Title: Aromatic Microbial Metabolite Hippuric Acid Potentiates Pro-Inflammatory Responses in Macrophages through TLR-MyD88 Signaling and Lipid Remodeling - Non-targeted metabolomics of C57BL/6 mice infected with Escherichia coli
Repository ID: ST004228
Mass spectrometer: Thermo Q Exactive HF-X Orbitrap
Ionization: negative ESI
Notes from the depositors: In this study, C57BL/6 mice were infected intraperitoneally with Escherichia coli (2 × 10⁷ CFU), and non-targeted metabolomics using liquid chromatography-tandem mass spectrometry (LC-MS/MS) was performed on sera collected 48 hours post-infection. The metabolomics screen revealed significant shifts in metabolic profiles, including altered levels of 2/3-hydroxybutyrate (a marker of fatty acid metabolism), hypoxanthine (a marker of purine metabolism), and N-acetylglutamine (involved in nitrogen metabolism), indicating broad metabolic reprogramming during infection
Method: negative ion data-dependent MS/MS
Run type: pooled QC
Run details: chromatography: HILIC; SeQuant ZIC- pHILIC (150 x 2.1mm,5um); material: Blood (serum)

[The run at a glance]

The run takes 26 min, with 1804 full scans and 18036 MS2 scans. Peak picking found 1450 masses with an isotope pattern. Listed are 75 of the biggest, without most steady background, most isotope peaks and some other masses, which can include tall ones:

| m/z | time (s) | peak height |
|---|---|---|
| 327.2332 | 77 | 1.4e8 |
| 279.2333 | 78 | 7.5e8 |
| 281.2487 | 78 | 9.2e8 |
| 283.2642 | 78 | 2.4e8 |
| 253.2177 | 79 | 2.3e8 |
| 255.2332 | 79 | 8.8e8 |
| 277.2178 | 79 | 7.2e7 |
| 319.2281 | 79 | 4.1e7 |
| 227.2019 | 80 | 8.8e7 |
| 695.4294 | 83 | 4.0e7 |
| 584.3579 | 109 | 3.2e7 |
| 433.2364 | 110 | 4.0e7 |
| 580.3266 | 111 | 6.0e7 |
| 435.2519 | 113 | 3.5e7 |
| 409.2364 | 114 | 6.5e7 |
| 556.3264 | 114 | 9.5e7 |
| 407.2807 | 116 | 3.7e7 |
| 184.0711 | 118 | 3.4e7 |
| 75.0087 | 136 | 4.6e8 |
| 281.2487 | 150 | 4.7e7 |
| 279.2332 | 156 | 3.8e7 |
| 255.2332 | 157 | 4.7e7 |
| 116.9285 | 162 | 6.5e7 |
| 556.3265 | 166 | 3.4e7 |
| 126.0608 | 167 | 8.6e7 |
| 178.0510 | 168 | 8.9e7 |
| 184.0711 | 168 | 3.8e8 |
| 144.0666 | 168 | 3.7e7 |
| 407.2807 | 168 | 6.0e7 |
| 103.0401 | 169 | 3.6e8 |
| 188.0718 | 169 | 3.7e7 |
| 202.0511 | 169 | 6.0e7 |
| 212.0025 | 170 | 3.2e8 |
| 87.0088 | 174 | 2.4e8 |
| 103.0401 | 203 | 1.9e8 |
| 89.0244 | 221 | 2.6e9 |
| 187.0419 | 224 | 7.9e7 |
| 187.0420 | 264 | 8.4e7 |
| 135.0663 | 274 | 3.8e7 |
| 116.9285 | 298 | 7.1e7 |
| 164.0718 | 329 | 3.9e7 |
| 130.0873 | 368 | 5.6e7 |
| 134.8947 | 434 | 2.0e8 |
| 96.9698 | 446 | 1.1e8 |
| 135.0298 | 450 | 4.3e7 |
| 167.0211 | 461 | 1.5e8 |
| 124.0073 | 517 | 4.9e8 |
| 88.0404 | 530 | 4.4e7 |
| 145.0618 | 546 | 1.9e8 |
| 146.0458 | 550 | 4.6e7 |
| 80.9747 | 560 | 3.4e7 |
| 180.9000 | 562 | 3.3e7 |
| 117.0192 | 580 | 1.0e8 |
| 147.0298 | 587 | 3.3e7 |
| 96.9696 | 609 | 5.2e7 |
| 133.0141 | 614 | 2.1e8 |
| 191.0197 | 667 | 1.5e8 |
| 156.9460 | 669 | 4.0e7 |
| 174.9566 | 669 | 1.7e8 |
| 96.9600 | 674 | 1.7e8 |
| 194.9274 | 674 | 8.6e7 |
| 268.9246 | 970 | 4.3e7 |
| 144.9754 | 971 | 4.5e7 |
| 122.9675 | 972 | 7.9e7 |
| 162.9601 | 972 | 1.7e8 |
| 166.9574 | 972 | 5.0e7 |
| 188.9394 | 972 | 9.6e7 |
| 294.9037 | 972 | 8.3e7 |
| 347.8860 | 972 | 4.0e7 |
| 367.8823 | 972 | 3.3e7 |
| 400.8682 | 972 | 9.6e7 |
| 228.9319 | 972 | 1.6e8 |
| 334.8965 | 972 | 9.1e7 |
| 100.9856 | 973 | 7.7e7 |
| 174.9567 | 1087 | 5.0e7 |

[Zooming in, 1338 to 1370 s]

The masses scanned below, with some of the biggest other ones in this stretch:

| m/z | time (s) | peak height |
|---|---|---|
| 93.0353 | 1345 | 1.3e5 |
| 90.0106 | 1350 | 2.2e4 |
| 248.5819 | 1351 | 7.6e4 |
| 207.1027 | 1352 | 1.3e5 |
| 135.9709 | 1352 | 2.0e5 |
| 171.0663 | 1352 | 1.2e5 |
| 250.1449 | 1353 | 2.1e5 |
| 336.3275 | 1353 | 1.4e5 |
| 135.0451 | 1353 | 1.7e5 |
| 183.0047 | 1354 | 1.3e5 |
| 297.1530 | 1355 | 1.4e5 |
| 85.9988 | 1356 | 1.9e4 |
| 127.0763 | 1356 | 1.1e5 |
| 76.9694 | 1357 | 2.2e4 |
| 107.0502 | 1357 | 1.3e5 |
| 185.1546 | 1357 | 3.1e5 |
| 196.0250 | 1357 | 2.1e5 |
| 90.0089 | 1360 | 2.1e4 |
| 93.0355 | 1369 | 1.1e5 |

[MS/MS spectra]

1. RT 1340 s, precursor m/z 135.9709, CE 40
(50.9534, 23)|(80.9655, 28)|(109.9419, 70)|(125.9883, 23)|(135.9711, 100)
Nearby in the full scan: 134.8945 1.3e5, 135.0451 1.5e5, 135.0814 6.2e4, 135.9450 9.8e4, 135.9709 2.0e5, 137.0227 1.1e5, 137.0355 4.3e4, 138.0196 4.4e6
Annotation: Likely inorganic or metal-containing ion.

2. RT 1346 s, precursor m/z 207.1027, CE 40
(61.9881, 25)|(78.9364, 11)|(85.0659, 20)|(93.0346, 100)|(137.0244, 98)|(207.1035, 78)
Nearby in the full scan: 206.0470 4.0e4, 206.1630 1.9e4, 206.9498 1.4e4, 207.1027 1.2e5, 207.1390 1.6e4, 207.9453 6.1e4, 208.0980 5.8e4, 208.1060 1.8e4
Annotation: The ion is C12H15O3-. Class: Benzene and substituted derivatives.
Assigned peaks: 207.1035 C12H15O3- precursor; 137.0244 C7H5O3- loss of C5H10; 93.0346 C6H5O- loss of C6H10O2; 85.0659 C5H9O- loss of C7H6O2

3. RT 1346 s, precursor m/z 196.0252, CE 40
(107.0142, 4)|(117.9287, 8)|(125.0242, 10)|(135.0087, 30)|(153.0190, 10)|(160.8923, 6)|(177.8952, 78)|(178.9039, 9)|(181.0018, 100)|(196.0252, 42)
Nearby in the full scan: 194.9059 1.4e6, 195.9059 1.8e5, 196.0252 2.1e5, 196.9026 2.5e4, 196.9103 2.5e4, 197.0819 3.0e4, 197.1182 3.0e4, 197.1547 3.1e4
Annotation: Ion C8H6NO5-, likely [M-H]- of C8H7NO5; structure open. Class: Benzene and substituted derivatives.
Candidates for C8H7NO5 [M-H]-, with the chance of each: 5-Nitrovanillin, COc1cc(C=O)cc([N+](=O)[O-])c1O, p=60%; (4-hydroxy-3-methoxyphenyl)-nitromethanone, COc1cc(C(=O)[N+](=O)[O-])ccc1O, p=3%; not listed, p=37%
Assigned peaks: 196.0252 C8H6NO5- precursor; 153.0190 C7H5O4- loss of HNCO; 125.0242 C6H5O3- loss of C2HNO2

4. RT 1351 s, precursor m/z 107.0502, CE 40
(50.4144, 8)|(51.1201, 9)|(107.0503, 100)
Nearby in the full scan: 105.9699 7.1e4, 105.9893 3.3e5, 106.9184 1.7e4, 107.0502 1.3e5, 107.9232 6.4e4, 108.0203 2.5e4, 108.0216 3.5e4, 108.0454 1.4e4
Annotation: Best ion formula, uncertain: C7H7O-. May be an in-source fragment.

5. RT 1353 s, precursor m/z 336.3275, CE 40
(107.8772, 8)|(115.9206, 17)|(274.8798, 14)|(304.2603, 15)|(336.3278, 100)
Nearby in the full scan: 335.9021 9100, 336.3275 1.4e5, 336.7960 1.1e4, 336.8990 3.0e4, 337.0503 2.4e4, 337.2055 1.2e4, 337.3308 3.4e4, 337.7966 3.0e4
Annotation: Best ion formula, uncertain: C22H42NO-.

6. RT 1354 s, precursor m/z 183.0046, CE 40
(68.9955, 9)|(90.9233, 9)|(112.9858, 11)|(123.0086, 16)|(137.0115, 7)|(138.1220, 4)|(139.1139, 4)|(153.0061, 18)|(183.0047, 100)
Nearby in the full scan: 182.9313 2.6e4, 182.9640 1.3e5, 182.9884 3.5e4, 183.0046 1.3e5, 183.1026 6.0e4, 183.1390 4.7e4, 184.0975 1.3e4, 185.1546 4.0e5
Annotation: Ion C6H3N2O5-, likely [M-H]- of C6H4N2O5; structure open. The spectrum may be mixed.

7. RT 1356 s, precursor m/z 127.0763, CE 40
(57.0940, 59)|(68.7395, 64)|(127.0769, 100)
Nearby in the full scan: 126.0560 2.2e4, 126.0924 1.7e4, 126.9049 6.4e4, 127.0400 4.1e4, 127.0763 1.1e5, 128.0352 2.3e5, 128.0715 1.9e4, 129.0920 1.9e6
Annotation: The ion is C7H11O2-. May be an in-source fragment. The spectrum may be mixed.

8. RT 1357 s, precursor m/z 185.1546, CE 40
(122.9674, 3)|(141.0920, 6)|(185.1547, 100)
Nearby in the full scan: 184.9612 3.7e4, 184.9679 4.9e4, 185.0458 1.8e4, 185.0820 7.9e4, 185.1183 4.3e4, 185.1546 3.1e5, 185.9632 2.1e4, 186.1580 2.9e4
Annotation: Ion C11H21O2-, likely [M-H]- of C11H22O2; structure open. A better scan would help confirm this.
Assigned peaks: 185.1547 C11H21O2- precursor; 141.0920 C8H13O2- loss of C3H8

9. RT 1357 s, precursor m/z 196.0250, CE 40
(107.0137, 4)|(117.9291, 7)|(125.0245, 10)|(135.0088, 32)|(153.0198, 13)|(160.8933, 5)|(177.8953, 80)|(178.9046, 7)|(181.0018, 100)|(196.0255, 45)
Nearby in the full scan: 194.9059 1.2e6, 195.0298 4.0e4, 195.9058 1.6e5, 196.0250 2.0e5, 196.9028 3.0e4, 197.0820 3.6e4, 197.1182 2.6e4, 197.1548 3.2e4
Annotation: Ion C8H6NO5-, likely [M-H]- of C8H7NO5; structure open. Class: Benzene and substituted derivatives.
Candidates for C8H7NO5 [M-H]-, with the chance of each: 5-Nitrovanillin, COc1cc(C=O)cc([N+](=O)[O-])c1O, p=60%; (4-hydroxy-3-methoxyphenyl)-nitromethanone, COc1cc(C(=O)[N+](=O)[O-])ccc1O, p=3%; not listed, p=37%
Assigned peaks: 196.0255 C8H6NO5- precursor; 153.0198 C7H5O4- loss of HNCO; 125.0245 C6H5O3- loss of C2HNO2

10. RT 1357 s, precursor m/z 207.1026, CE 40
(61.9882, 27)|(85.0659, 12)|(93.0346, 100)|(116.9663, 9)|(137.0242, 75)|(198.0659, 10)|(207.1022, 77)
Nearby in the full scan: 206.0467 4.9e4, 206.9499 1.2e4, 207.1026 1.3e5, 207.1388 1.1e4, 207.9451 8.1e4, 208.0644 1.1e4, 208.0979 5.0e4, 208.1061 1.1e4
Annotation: The ion is C12H15O3-. Class: Benzene and substituted derivatives.
Assigned peaks: 207.1022 C12H15O3- precursor; 137.0242 C7H5O3- loss of C5H10; 93.0346 C6H5O- loss of C6H10O2; 85.0659 C5H9O- loss of C7H6O2

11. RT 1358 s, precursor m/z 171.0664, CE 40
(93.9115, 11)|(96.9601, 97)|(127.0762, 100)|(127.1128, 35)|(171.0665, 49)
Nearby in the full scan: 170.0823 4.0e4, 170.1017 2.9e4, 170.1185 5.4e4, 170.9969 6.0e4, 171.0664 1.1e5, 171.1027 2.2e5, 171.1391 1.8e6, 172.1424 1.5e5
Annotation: The ion is C8H11O4-. The spectrum may be mixed.

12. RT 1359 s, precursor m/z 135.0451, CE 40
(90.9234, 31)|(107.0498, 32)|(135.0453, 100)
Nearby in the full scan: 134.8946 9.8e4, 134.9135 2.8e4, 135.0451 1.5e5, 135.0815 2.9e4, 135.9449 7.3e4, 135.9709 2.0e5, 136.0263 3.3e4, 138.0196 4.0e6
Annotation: Ion C8H7O2-, likely [M-H]- of C8H8O2; structure open. The spectrum may be mixed.
Candidates for C8H8O2 [M-H]-, with the chance of each: 2-Hydroxy-4-methylbenzaldehyde, Cc1ccc(C=O)c(O)c1, p=7%; 2,6-Dimethylbenzoquinone, CC1=CC(=O)C=C(C)C1=O, p=5%; 3-methylsalicylaldehyde, Cc1cccc(C=O)c1O, p=5%; 2-Hydroxy-6-methylbenzaldehyde, Cc1cccc(O)c1C=O, p=3%; not listed, p=80%
Assigned peaks: 135.0453 C8H7O2- precursor; 107.0498 C7H7O- loss of CO

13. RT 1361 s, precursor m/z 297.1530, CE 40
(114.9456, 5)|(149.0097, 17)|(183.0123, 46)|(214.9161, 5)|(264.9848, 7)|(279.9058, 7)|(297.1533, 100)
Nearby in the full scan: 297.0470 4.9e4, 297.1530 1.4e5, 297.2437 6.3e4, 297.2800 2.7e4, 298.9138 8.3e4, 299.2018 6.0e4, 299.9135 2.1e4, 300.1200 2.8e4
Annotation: Best ion formula, uncertain: C16H25O3S-. The call may need more than this one scan. The spectrum may be mixed.
Assigned peaks: 297.1533 C16H25O3S- precursor; 183.0123 C8H7O3S- loss of C8H18

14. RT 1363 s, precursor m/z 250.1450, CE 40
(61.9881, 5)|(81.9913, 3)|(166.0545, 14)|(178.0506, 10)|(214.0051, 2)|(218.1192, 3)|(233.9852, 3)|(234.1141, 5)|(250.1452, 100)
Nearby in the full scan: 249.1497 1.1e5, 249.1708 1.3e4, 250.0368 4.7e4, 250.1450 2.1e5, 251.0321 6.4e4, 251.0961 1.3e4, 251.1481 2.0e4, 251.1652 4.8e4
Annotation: Best ion formula, uncertain: C14H20NO3-.
Assigned peaks: 250.1452 C14H20NO3- precursor; 234.1141 C13H16NO3- loss of CH4; 218.1192 C13H16NO2- loss of CH4O; 178.0506 C9H8NO3- loss of C5H12

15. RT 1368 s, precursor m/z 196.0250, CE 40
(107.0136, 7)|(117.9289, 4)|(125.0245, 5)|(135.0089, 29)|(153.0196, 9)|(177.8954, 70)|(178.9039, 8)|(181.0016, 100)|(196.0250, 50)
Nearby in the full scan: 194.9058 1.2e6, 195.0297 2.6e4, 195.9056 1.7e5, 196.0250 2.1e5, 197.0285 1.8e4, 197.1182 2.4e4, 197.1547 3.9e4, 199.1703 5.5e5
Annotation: Ion C8H6NO5-, likely [M-H]- of C8H7NO5; structure open. Class: Benzene and substituted derivatives.
Candidates for C8H7NO5 [M-H]-, with the chance of each: 5-Nitrovanillin, COc1cc(C=O)cc([N+](=O)[O-])c1O, p=60%; (4-hydroxy-3-methoxyphenyl)-nitromethanone, COc1cc(C(=O)[N+](=O)[O-])ccc1O, p=3%; not listed, p=37%
Assigned peaks: 196.0250 C8H6NO5- precursor; 153.0196 C7H5O4- loss of HNCO; 125.0245 C6H5O3- loss of C2HNO2

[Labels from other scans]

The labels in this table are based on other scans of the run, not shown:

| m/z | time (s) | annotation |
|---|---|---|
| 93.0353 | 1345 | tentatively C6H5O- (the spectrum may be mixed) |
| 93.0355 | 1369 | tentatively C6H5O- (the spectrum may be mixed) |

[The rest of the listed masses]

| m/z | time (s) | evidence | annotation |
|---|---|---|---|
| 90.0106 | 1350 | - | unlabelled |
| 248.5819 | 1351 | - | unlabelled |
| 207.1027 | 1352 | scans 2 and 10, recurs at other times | C12H15O3- (perhaps background, or a peak's tail) |
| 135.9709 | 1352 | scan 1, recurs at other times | probably an inorganic or metal-containing ion (perhaps background, or a peak's tail) |
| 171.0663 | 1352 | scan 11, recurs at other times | probably C8H11O4- (the spectrum may be mixed) (perhaps background, or a peak's tail) |
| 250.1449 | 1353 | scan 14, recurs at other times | tentatively C14H20NO3- (perhaps background, or a peak's tail) |
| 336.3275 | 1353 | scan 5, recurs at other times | tentatively C22H42NO- (perhaps background, or a peak's tail) |
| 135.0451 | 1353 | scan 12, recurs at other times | probably C8H8O2 [M-H]- (the spectrum may be mixed) (perhaps background, or a peak's tail) |
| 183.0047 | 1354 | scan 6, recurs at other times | probably C6H4N2O5 [M-H]- (the spectrum may be mixed) (perhaps background, or a peak's tail) |
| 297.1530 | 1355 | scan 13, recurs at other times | tentatively C16H25O3S- (the spectrum may be mixed) (perhaps background, or a peak's tail) |
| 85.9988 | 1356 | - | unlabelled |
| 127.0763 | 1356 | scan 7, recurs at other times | probably C7H11O2- (the spectrum may be mixed) (perhaps background, or a peak's tail) |
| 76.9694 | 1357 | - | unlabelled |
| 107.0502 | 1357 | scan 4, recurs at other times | tentatively C7H7O- (perhaps background, or a peak's tail) |
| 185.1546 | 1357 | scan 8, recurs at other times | probably C11H22O2 [M-H]- (perhaps background, or a peak's tail) |
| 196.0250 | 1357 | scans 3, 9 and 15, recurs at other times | probably C8H7NO5 [M-H]- (perhaps background, or a peak's tail) |
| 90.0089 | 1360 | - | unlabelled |